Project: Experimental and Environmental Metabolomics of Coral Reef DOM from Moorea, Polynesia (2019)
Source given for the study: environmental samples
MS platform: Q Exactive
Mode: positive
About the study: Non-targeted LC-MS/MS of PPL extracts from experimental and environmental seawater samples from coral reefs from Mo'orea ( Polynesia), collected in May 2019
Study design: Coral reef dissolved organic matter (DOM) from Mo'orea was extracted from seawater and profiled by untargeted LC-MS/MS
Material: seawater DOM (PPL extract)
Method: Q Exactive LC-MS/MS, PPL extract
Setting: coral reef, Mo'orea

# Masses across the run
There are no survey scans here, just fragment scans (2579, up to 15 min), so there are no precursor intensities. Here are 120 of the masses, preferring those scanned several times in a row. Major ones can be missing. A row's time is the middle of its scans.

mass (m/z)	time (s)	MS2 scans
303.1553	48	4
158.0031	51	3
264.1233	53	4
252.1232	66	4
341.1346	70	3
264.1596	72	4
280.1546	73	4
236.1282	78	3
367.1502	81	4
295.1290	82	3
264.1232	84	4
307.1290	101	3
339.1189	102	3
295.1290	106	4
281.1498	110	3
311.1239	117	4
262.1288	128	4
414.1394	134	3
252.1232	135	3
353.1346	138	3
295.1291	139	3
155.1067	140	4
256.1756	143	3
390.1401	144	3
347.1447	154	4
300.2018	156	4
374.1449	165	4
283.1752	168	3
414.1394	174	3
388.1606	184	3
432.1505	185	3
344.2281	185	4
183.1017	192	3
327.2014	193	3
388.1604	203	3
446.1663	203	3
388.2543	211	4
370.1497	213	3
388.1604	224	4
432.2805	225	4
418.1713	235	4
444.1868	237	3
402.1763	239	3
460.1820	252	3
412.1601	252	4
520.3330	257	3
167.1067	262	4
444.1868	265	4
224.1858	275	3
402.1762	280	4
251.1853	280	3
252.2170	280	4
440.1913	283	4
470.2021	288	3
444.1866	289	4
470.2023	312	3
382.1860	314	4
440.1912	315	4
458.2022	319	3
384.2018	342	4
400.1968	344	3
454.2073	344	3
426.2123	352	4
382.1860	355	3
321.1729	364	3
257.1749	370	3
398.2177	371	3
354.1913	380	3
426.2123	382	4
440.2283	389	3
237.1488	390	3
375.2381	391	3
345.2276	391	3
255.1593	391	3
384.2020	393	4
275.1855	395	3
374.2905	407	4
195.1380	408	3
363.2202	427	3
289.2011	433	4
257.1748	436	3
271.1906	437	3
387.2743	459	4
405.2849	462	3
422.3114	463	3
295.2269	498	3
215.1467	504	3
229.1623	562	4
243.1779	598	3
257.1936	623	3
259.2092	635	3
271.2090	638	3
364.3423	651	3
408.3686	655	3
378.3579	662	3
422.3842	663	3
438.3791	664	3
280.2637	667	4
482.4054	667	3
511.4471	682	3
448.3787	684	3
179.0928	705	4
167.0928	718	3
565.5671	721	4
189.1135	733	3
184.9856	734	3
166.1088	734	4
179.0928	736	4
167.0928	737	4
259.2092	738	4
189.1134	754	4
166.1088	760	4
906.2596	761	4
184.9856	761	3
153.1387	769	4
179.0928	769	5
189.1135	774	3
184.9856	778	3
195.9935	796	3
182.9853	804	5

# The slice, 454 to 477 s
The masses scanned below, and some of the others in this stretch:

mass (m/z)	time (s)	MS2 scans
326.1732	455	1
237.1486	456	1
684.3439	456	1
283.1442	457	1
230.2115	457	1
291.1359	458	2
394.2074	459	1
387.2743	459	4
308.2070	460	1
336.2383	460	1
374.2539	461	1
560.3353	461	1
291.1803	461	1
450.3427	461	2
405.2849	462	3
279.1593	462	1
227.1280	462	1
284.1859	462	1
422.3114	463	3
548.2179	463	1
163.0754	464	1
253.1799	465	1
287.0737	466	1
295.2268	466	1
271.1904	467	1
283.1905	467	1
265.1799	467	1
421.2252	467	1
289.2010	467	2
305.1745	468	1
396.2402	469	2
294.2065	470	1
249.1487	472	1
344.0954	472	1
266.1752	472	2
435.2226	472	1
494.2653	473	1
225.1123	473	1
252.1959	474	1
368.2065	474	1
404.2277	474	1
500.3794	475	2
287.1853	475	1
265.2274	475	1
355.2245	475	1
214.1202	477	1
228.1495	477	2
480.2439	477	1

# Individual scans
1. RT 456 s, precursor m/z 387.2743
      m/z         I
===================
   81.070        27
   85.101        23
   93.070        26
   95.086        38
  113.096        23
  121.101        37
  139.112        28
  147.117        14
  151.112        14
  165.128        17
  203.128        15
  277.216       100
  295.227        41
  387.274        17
The ion is C21H39O6+. (p = 0.97).
Fragment ions: 81.070 C6H9+ | 85.101 C6H13+ | 93.070 C7H9+ | 95.086 C7H11+ | 113.096 C7H13O+ | 121.101 C9H13+ | 139.112 C9H15O+ | 147.117 C11H15+ | 151.112 C10H15O+ | 165.128 C11H17O+ | 203.128 C10H19O4+ | 277.216 C18H29O2+ | 295.227 C18H31O3+ (loss of C3H8O3) | 387.274 C21H39O6+ (precursor)

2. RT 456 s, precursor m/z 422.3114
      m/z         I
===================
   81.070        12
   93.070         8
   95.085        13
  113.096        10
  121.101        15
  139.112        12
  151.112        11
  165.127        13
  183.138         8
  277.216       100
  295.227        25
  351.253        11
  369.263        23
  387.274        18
A weak lead: MG 18:1;O3, C21H40O7, [M+NH4]+. (p = 0.50).
Fragment ions: 81.070 C6H9+ | 93.070 C7H9+ | 95.085 C7H11+ | 113.096 C7H13O+ | 121.101 C9H13+ | 139.112 C9H15O+ | 151.112 C10H15O+ | 165.127 C11H17O+ | 183.138 C11H19O2+ | 277.216 C18H29O2+ | 295.227 C18H31O3+ | 351.253 C21H35O4+ | 369.263 C21H37O5+ (loss of 2 H2O + NH3) | 387.274 C21H39O6+ (loss of H2O + NH3)

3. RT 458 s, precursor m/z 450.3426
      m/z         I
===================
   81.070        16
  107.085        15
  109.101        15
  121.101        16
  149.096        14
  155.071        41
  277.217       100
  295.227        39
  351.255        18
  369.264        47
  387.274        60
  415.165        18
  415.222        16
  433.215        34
Ion formula probably C23H48NO7+. (p = 0.64).
Fragment ions: 81.070 C6H9+ | 107.085 C8H11+ | 109.101 C8H13+ | 121.101 C9H13+ | 149.096 C10H13O+ | 155.071 C8H11O3+ | 369.264 C21H37O5+ | 387.274 C21H39O6+

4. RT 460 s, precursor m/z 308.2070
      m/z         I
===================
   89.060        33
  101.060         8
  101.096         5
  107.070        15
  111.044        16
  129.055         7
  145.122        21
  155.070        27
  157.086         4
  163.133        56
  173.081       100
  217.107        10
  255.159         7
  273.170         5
The ion is C14H30NO6+. (p = 1.00).
Fragment ions: 89.060 C4H9O2+ | 101.060 C5H9O2+ | 101.096 C6H13O+ | 107.070 C4H11O3+ | 111.044 C6H7O2+ | 129.055 C6H9O3+ | 145.122 C8H17O2+ | 155.070 C8H11O3+ | 157.086 C8H13O3+ | 163.133 C8H19O3+ | 255.159 C14H23O4+ (loss of 2 H2O + NH3) | 273.170 C14H25O5+ (loss of H2O + NH3)

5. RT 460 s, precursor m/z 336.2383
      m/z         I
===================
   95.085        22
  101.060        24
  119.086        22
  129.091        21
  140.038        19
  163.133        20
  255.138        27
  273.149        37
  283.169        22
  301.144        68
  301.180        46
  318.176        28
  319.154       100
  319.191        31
The ion is C16H34NO6+. This scan alone may not settle the call. Much of the strong signal is not assigned to this ion.

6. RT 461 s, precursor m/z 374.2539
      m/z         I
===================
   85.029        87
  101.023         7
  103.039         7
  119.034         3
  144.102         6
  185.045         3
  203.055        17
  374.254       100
CAR 12:1;O2, C19H35NO6, [M+H]+; acylcarnitine by its class-specific fragments. Only the carbons, unsaturation and extra oxygens of the chain are known.
Fragment ions: 85.029 C4H5O2+ | 101.023 C4H5O3+ | 103.039 C4H7O3+ | 144.102 C7H14NO2+ | 203.055 C8H11O6+ | 374.254 C19H36NO6+ (precursor)

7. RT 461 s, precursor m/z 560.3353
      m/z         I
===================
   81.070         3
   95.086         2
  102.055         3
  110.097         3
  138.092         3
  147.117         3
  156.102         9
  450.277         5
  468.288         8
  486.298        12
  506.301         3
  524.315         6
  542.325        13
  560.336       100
Losses from the precursor: H2O to 542.325, 2 H2O to 524.315. Candidate ion formulas, none certain: C28H51NO8P+, score 0.84. If right, neutral C28H50NO8P, [M+H]+. If C28H51NO8P+: fragments: 542.325 C28H49NO7P+, 524.315 C28H47NO6P+, 486.298 C25H45NO6P+, 468.288 C25H43NO5P+, 450.277 C25H41NO4P+, 156.102 C8H14NO2+, 147.117 C11H15+, 138.092 C8H12NO+, 110.097 C7H12N+, 102.055 C4H8NO2+, 95.086 C7H11+, 81.070 C6H9+. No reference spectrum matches.

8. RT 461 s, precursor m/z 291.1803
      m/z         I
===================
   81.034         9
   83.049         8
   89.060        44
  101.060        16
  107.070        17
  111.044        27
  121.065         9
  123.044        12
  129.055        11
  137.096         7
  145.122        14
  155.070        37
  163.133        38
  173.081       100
Ion C14H27O6+, likely [M+H]+ of C14H26O6; structure open. (p = 0.94).
Possible structures for C14H26O6 [M+H]+ (probability): 6-[2-(2-butoxyethoxy)ethoxy]-6-oxohexanoic acid, CCCCOCCOCCOC(=O)CCCCC(=O)O 0.46 | other 0.54
Fragment ions: 81.034 C5H5O+ | 83.049 C5H7O+ | 89.060 C4H9O2+ | 101.060 C5H9O2+ | 107.070 C4H11O3+ | 111.044 C6H7O2+ | 121.065 C8H9O+ | 123.044 C7H7O2+ | 129.055 C6H9O3+ | 137.096 C9H13O+ | 145.122 C8H17O2+ | 155.070 C8H11O3+ | 163.133 C8H19O3+ | 173.081 C8H13O4+

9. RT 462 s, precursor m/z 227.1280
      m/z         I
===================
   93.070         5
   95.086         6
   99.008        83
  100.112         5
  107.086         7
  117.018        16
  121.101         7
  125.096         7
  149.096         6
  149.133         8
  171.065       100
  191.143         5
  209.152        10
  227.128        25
The ion is C12H19O4+. (p = 1.00).
Fragment ions: 93.070 C7H9+ | 95.086 C7H11+ | 99.008 C4H3O3+ | 107.086 C8H11+ | 117.018 C4H5O4+ | 121.101 C9H13+ | 125.096 C8H13O+ | 149.096 C10H13O+ (loss of C2H6O3) | 149.133 C11H17+ (loss of CH2O4) | 171.065 C8H11O4+ (loss of C4H8) | 227.128 C12H19O4+ (precursor)

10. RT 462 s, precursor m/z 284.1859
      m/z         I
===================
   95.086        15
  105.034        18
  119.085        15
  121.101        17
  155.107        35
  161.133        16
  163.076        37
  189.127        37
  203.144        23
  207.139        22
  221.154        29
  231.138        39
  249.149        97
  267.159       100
Ion C15H26NO4+, likely [M+NH4]+ of C15H22O4; structure open. (p = 0.96).
Fragment ions: 95.086 C7H11+ | 105.034 C7H5O+ | 119.085 C9H11+ | 121.101 C9H13+ | 155.107 C9H15O2+ | 161.133 C12H17+ | 189.127 C13H17O+ | 203.144 C14H19O+ | 207.139 C13H19O2+ (loss of C2H7NO2) | 221.154 C14H21O2+ (loss of CH5NO2) | 231.138 C15H19O2+ (loss of 2 H2O + NH3) | 249.149 C15H21O3+ (loss of H2O + NH3) | 267.159 C15H23O4+ (loss of NH3)

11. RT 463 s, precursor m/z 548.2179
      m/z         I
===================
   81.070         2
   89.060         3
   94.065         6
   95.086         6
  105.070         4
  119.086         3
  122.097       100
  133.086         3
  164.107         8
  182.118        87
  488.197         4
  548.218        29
Small ions: 164.107 C10H14NO+, 122.097 C8H12N+, 95.086 C7H11+, 94.065 C6H8N+. Candidate ion formulas, none certain: C20H38NO16+, score 0.46; C24H40NO9P2+, score 0.34; C33H30N3O5+, score 0.09. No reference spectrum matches.

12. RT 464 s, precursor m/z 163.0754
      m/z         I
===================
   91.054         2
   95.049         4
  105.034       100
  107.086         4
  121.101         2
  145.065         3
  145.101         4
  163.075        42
The ion is C10H11O2+. (p = 1.00).
Fragment ions: 105.034 C7H5O+ (loss of C3H6O) | 163.075 C10H11O2+ (precursor)

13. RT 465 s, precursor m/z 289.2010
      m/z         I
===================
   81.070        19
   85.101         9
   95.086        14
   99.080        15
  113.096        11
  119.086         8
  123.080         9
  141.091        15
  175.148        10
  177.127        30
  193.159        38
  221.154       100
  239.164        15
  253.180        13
Ion C15H29O5+, likely [M+H]+ of C15H28O5; structure open. (p = 1.00).
Fragment ions: 81.070 C6H9+ | 85.101 C6H13+ | 95.086 C7H11+ | 99.080 C6H11O+ | 113.096 C7H13O+ | 119.086 C9H11+ | 123.080 C8H11O+ | 141.091 C8H13O2+ | 175.148 C13H19+ | 177.127 C12H17O+ | 193.159 C13H21O+ | 221.154 C14H21O2+ | 239.164 C14H23O3+ | 253.180 C15H25O3+ (loss of 2 H2O)

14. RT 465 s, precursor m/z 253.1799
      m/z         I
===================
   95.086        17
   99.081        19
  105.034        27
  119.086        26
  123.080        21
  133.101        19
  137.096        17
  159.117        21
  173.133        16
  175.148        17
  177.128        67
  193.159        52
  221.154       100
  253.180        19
Ion C15H25O3+, likely [M+H]+ of C15H24O3; structure open. (p = 0.75).
Fragment ions: 95.086 C7H11+ | 99.081 C6H11O+ | 105.034 C7H5O+ | 119.086 C9H11+ | 123.080 C8H11O+ | 133.101 C10H13+ | 137.096 C9H13O+ | 159.117 C12H15+ | 173.133 C13H17+ | 175.148 C13H19+ (loss of C2H6O3) | 177.128 C12H17O+ (loss of C3H8O2) | 193.159 C13H21O+ (loss of C2H4O2) | 221.154 C14H21O2+ (loss of CH4O) | 253.180 C15H25O3+ (precursor)

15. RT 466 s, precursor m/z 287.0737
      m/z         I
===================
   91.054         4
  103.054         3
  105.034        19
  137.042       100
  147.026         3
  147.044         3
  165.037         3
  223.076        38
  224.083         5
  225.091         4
Ion C16H15O3S+, likely [M+H]+ of C16H14O3S; structure open. (p = 0.81).
Fragment ions: 105.034 C7H5O+ | 137.042 C8H9S+ | 223.076 C15H11O2+ (loss of CH4OS) | 225.091 C15H13O2+ (loss of CH2OS)

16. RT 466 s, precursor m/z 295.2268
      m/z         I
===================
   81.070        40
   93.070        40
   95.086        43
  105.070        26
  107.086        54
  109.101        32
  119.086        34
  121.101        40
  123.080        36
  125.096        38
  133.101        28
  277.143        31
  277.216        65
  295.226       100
The ion is C18H31O3+. (p = 1.00).
Fragment ions: 81.070 C6H9+ | 93.070 C7H9+ | 95.086 C7H11+ | 105.070 C8H9+ | 107.086 C8H11+ | 109.101 C8H13+ | 119.086 C9H11+ | 121.101 C9H13+ | 123.080 C8H11O+ | 125.096 C8H13O+ | 133.101 C10H13+ | 277.216 C18H29O2+ (loss of H2O) | 295.226 C18H31O3+ (precursor)

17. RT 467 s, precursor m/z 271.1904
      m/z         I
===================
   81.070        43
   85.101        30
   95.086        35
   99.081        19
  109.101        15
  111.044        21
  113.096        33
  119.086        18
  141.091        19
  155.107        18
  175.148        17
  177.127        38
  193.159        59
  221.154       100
Elutes with scan 13, and together they fit one molecule, C15H28O5, as [M+H]+ there and [M+H-H2O]+ here. So this ion is probably C15H27O4+.
Fragment ions: 81.070 C6H9+ | 85.101 C6H13+ | 95.086 C7H11+ | 99.081 C6H11O+ | 109.101 C8H13+ | 111.044 C6H7O2+ | 113.096 C7H13O+ | 119.086 C9H11+ | 141.091 C8H13O2+ | 155.107 C9H15O2+ | 175.148 C13H19+ | 177.127 C12H17O+ | 193.159 C13H21O+ (loss of C2H6O3) | 221.154 C14H21O2+

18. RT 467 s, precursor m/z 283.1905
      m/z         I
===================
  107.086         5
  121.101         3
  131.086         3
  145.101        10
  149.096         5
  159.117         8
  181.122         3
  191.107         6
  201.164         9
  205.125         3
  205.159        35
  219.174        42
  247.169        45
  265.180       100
Ion C16H27O4+, likely [M+H]+ of C16H26O4; structure open. (p = 0.98).
Fragment ions: 107.086 C8H11+ | 145.101 C11H13+ | 149.096 C10H13O+ | 201.164 C15H21+ | 205.159 C14H21O+ (loss of C2H6O3) | 219.174 C15H23O+ (loss of CH2O2 + H2O) | 247.169 C16H23O2+ (loss of 2 H2O) | 265.180 C16H25O3+ (loss of H2O)

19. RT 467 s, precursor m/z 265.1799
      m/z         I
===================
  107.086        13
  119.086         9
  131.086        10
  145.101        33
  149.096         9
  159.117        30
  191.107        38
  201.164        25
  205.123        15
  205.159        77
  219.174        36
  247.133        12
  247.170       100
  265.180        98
Appears at about the same time as scan 18, and together they fit one molecule, C16H26O4, as [M+H]+ there and [M+H-H2O]+ here. So this ion is probably C16H25O3+.
Fragment ions: 107.086 C8H11+ | 119.086 C9H11+ | 131.086 C10H11+ | 145.101 C11H13+ | 149.096 C10H13O+ | 159.117 C12H15+ | 191.107 C12H15O2+ (loss of C4H10O) | 201.164 C15H21+ (loss of CH2O2 + H2O) | 205.123 C13H17O2+ (loss of C3H8O) | 205.159 C14H21O+ (loss of C2H4O2) | 219.174 C15H23O+ (loss of CH2O2) | 247.170 C16H23O2+ (loss of H2O) | 265.180 C16H25O3+ (precursor)

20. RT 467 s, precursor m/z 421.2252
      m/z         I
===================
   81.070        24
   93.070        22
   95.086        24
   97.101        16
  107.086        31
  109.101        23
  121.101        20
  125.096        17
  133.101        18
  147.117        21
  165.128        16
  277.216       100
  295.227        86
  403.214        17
Losses from the precursor: H2O to 403.214. Candidate ion formulas, none certain: C20H37O7S+, score 0.79; C22H34N2O4P+, score 0.14. If right, neutral C20H36O7S, [M+H]+. If C20H37O7S+: peaks explained: 295.227 C18H31O3+, 277.216 C18H29O2+, 165.128 C11H17O+, 147.117 C11H15+, 133.101 C10H13+, 125.096 C8H13O+, 121.101 C9H13+, 109.101 C8H13+, 107.086 C8H11+, 97.101 C7H13+, 95.086 C7H11+, 93.070 C7H9+, 81.070 C6H9+. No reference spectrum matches.

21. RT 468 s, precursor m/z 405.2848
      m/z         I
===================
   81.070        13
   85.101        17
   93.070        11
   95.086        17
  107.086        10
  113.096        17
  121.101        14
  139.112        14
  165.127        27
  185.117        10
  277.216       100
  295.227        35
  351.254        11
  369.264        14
Elutes with scan 2, and together they fit one molecule, C21H40O7, as [M+NH4]+ there and [M+H]+ here. A weak lead: MG 18:1;O3, C21H40O7, [M+H]+. (p = 0.53).
Fragment ions: 81.070 C6H9+ | 85.101 C6H13+ | 93.070 C7H9+ | 95.086 C7H11+ | 107.086 C8H11+ | 113.096 C7H13O+ | 121.101 C9H13+ | 139.112 C9H15O+ | 165.127 C11H17O+ | 185.117 C10H17O3+ | 277.216 C18H29O2+ | 295.227 C18H31O3+ | 351.254 C21H35O4+ (loss of 3 H2O) | 369.264 C21H37O5+ (loss of 2 H2O)

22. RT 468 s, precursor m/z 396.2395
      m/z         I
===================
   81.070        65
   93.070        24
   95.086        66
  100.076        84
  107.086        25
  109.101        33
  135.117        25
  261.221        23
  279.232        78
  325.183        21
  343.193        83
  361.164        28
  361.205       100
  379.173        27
Ion formula probably C21H34NO6+. This scan alone may not settle the call. (p = 0.88).
Fragment ions: 81.070 C6H9+ | 93.070 C7H9+ | 95.086 C7H11+ | 107.086 C8H11+ | 109.101 C8H13+ | 135.117 C10H15+ | 261.221 C18H29O+ | 279.232 C18H31O2+

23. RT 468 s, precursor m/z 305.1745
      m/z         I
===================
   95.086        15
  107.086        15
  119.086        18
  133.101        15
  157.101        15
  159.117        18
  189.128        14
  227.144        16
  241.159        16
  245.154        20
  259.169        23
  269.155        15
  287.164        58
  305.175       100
Level 3: related to the [M+H]+ ion of parthenolide, C=C1C(=O)OC2C1CCC(C)=CCCC1(C)OC21, with +C3H4O (+56.0262 Da). Likely C18H24O4, observed as [M+H]+. The formula is firmer than the structure.
Fragment ions: 95.086 C7H11+ | 107.086 C8H11+ | 119.086 C9H11+ | 133.101 C10H13+ | 157.101 C12H13+ | 159.117 C12H15+ | 189.128 C13H17O+ | 227.144 C16H19O+ (loss of C2H6O3) | 241.159 C17H21O+ (loss of CH2O2 + H2O) | 245.154 C16H21O2+ (loss of C2H4O2) | 259.169 C17H23O2+ (loss of CH2O2) | 269.155 C18H21O2+ (loss of 2 H2O) | 287.164 C18H23O3+ (loss of H2O) | 305.175 C18H25O4+ (precursor)

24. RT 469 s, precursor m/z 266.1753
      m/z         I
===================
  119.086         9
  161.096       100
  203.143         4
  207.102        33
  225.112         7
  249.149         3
The ion is C15H24NO3+. (p = 1.00).
Fragment ions: 119.086 C9H11+ | 161.096 C11H13O+ | 207.102 C12H15O3+ (loss of C3H9N)

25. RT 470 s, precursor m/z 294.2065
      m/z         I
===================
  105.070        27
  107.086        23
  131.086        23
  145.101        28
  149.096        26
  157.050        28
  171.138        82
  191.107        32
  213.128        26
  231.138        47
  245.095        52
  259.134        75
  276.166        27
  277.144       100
Ion formula probably C17H28NO3+. (p = 0.86).
Fragment ions: 105.070 C8H9+ | 107.086 C8H11+ | 131.086 C10H11+ | 145.101 C11H13+ | 149.096 C10H13O+ | 171.138 C10H19O2+ | 191.107 C12H15O2+ | 213.128 C15H17O+ | 231.138 C15H19O2+

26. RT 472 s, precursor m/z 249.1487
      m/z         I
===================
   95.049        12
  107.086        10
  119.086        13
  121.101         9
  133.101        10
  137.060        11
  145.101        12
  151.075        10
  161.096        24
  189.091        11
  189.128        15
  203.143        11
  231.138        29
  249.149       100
Ion C15H21O3+, likely [M+H]+ of C15H20O3; structure open. (p = 0.94).
Fragment ions: 95.049 C6H7O+ | 107.086 C8H11+ | 119.086 C9H11+ | 121.101 C9H13+ | 133.101 C10H13+ | 137.060 C8H9O2+ | 145.101 C11H13+ | 151.075 C9H11O2+ (loss of C6H10O) | 161.096 C11H13O+ (loss of C4H8O2) | 189.091 C12H13O2+ (loss of C3H8O) | 189.128 C13H17O+ (loss of C2H4O2) | 203.143 C14H19O+ (loss of CH2O2) | 231.138 C15H19O2+ (loss of H2O) | 249.149 C15H21O3+ (precursor)

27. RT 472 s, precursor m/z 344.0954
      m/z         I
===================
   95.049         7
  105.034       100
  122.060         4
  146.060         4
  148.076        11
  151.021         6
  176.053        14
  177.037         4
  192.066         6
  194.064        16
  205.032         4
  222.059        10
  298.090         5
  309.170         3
Ion C18H18NO4S+, likely [M+H]+ of C18H17NO4S; structure open. (p = 0.94).
Possible structures for C18H17NO4S [M+H]+ (probability): O=C(CSCC(NC(=O)c1ccccc1)C(=O)O)c1ccccc1 (in silico) 0.21 | other 0.79
Fragment ions: 95.049 C6H7O+ | 105.034 C7H5O+ | 122.060 C7H8NO+ | 146.060 C9H8NO+ | 148.076 C9H10NO+ | 151.021 C8H7OS+ | 176.053 C10H10NS+ | 177.037 C10H9OS+ | 192.066 C10H10NO3+ | 194.064 C10H12NOS+ | 205.032 C11H9O2S+ | 222.059 C11H12NO2S+ | 298.090 C17H16NO2S+ (loss of CH2O2)

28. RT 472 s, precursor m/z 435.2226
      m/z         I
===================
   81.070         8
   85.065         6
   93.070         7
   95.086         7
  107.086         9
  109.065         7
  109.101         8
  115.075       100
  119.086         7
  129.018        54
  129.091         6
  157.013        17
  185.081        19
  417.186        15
Ion C20H35O10+, likely [M+H]+ of C20H34O10; structure open. This scan alone may not settle the call. (p = 0.88).
Fragment ions: 81.070 C6H9+ | 85.065 C5H9O+ | 93.070 C7H9+ | 95.086 C7H11+ | 107.086 C8H11+ | 109.065 C7H9O+ | 109.101 C8H13+ | 115.075 C6H11O2+ | 119.086 C9H11+ | 129.018 C5H5O4+ | 129.091 C7H13O2+ | 157.013 C6H5O5+ | 185.081 C9H13O4+

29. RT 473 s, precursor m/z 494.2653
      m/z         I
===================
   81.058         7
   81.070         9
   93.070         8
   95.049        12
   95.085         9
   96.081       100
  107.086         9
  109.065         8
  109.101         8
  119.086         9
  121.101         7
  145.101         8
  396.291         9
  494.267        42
Candidate ion formulas, none certain: C28H36N3O5+, score 0.57. If right, neutral C28H35N3O5, [M+H]+. If C28H36N3O5+: assigned ions: 145.101 C11H13+, 121.101 C9H13+, 119.086 C9H11+, 109.101 C8H13+, 109.065 C7H9O+, 107.086 C8H11+, 96.081 C6H10N+, 95.085 C7H11+, 95.049 C6H7O+, 93.070 C7H9+, 81.070 C6H9+. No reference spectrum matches.

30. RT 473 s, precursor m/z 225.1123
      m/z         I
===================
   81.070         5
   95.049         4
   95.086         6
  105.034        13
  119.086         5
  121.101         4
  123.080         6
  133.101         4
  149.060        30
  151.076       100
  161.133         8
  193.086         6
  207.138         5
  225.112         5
Ion C12H17O4+, likely [M+H]+ of C12H16O4; structure open. (p = 0.95).
Fragment ions: 81.070 C6H9+ | 95.049 C6H7O+ | 95.086 C7H11+ | 105.034 C7H5O+ | 119.086 C9H11+ | 121.101 C9H13+ | 123.080 C8H11O+ | 149.060 C9H9O2+ (loss of C3H8O2) | 151.076 C9H11O2+ (loss of C3H6O2) | 193.086 C11H13O3+ (loss of CH4O) | 225.112 C12H17O4+ (precursor)

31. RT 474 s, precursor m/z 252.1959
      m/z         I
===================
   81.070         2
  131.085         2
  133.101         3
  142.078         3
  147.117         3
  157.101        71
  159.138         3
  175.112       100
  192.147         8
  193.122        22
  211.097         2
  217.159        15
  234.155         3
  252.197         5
The ion is C15H26NO2+. (p = 1.00).
Fragment ions: 157.101 C12H13+ | 175.112 C12H15O+ | 193.122 C12H17O2+ (loss of C3H9N) | 217.159 C15H21O+ (loss of H2O + NH3) | 252.197 C15H26NO2+ (precursor)

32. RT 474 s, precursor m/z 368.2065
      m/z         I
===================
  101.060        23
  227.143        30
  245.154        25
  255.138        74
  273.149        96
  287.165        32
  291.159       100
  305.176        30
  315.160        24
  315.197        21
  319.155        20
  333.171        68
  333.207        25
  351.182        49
Ion C19H30NO6+, likely [M+NH4]+ of C19H26O6; structure open. (p = 0.99).
Fragment ions: 101.060 C5H9O2+ | 227.143 C16H19O+ | 245.154 C16H21O2+ | 255.138 C17H19O2+ | 273.149 C17H21O3+ | 287.165 C18H23O3+ | 291.159 C17H23O4+ (loss of C2H7NO2) | 315.160 C19H23O4+ (loss of 2 H2O + NH3) | 319.155 C18H23O5+

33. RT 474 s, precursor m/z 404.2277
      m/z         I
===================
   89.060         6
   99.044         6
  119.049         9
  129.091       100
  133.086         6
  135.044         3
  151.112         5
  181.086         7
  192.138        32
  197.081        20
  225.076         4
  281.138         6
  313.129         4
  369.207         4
Ion formula probably C19H34NO8+. Another ion of the same compound would help confirm this. (p = 0.75).
Fragment ions: 89.060 C4H9O2+ | 99.044 C5H7O2+ | 119.049 C8H7O+ | 129.091 C7H13O2+ | 133.086 C6H13O3+ | 151.112 C10H15O+ | 181.086 C10H13O3+ | 192.138 C12H18NO+ | 197.081 C10H13O4+

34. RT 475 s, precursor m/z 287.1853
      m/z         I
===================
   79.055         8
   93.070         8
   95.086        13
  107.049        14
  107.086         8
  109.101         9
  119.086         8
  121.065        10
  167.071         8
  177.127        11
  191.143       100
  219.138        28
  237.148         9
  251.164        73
Ion C15H27O5+, likely [M+H]+ of C15H26O5; structure open. (p = 0.98).
Fragment ions: 79.055 C6H7+ | 93.070 C7H9+ | 95.086 C7H11+ | 107.049 C7H7O+ | 107.086 C8H11+ | 109.101 C8H13+ | 119.086 C9H11+ | 121.065 C8H9O+ | 177.127 C12H17O+ | 191.143 C13H19O+ | 219.138 C14H19O2+ | 237.148 C14H21O3+ | 251.164 C15H23O3+ (loss of 2 H2O)

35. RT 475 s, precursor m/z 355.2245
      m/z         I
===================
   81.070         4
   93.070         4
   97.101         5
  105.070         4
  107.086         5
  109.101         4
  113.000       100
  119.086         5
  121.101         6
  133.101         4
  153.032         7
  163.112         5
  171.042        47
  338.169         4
Ion formula probably C16H36O6P+. This spectrum alone may not be enough to confirm it. (p = 0.64).
Fragment ions: 81.070 C6H9+ | 97.101 C7H13+ | 107.086 C8H11+ | 113.000 CH6O4P+ | 119.086 C9H11+ | 121.101 C9H13+ | 153.032 C4H10O4P+ | 163.112 C11H15O+ | 171.042 C4H12O5P+

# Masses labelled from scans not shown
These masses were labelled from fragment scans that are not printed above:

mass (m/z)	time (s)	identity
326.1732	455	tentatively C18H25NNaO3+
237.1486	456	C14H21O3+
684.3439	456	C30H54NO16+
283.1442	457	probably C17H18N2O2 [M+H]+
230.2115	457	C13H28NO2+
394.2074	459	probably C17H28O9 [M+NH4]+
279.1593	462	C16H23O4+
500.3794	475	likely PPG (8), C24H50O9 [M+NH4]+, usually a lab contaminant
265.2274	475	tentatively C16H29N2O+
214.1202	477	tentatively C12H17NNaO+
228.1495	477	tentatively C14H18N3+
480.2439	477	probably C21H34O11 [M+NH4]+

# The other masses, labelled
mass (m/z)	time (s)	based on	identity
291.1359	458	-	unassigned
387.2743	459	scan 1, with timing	probably [M+H-H2O]+ of the molecule that gives 405.2849 (tentatively MG 18:1;O3)
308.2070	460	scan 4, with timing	probably [M+NH4]+ of the molecule that gives 291.1803 (C14H26O6)
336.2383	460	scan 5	probably C16H34NO6+ (the spectrum may be mixed)
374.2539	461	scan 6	CAR 12:1;O2, C19H35NO6 [M+H]+
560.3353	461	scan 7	unassigned
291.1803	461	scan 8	probably C14H26O6 [M+H]+
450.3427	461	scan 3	tentatively C23H48NO7+
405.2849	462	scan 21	tentatively MG 18:1;O3, C21H40O7 [M+H]+
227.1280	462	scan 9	C12H19O4+
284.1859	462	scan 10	probably C15H22O4 [M+NH4]+
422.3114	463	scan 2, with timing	probably [M+NH4]+ of the molecule that gives 405.2849 (tentatively MG 18:1;O3)
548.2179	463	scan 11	unassigned
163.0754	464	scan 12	C10H11O2+
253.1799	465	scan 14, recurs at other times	probably C15H24O3 [M+H]+ (perhaps background, or a peak's tail)
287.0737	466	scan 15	probably C16H14O3S [M+H]+
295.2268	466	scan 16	C18H31O3+
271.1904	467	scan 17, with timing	probably [M+H-H2O]+ of the molecule that gives 289.2010 (C15H28O5)
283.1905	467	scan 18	probably C16H26O4 [M+H]+
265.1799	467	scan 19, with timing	probably [M+H-H2O]+ of the molecule that gives 283.1905 (C16H26O4)
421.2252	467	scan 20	unassigned
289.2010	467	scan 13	probably C15H28O5 [M+H]+
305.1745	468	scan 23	probably C18H24O4 [M+H]+
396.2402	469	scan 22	tentatively C21H34NO6+
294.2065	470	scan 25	tentatively C17H28NO3+
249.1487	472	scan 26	probably C15H20O3 [M+H]+
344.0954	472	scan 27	probably C18H17NO4S [M+H]+
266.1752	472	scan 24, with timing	probably [M+NH4]+ of the molecule that gives 249.1487 (C15H20O3)
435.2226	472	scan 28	probably C20H34O10 [M+H]+
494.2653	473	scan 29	unassigned
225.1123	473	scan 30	probably C12H16O4 [M+H]+
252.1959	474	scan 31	C15H26NO2+
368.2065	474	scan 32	probably C19H26O6 [M+NH4]+
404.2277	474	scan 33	tentatively C19H34NO8+
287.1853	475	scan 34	probably C15H26O5 [M+H]+
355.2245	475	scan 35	tentatively C16H36O6P+

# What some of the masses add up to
- At 461 s, 2 masses probably come from one molecule, C14H26O6: 291.1803 [M+H]+ and 308.2070 [M+NH4]+.
- At 462 s, 3 masses probably come from one molecule, tentatively MG 18:1;O3 (C21H40O7): 405.2849 [M+H]+, 422.3114 [M+NH4]+ and 387.2743 [M+H-H2O]+.
- At 467 s, 2 masses probably come from one molecule, C16H26O4: 283.1905 [M+H]+ and 265.1799 [M+H-H2O]+.
- At 467 s, 2 masses probably come from one molecule, C15H28O5: 289.2010 [M+H]+ and 271.1904 [M+H-H2O]+.
- At 472 s, 2 masses probably come from one molecule, C15H20O3: 249.1487 [M+H]+ and 266.1752 [M+NH4]+.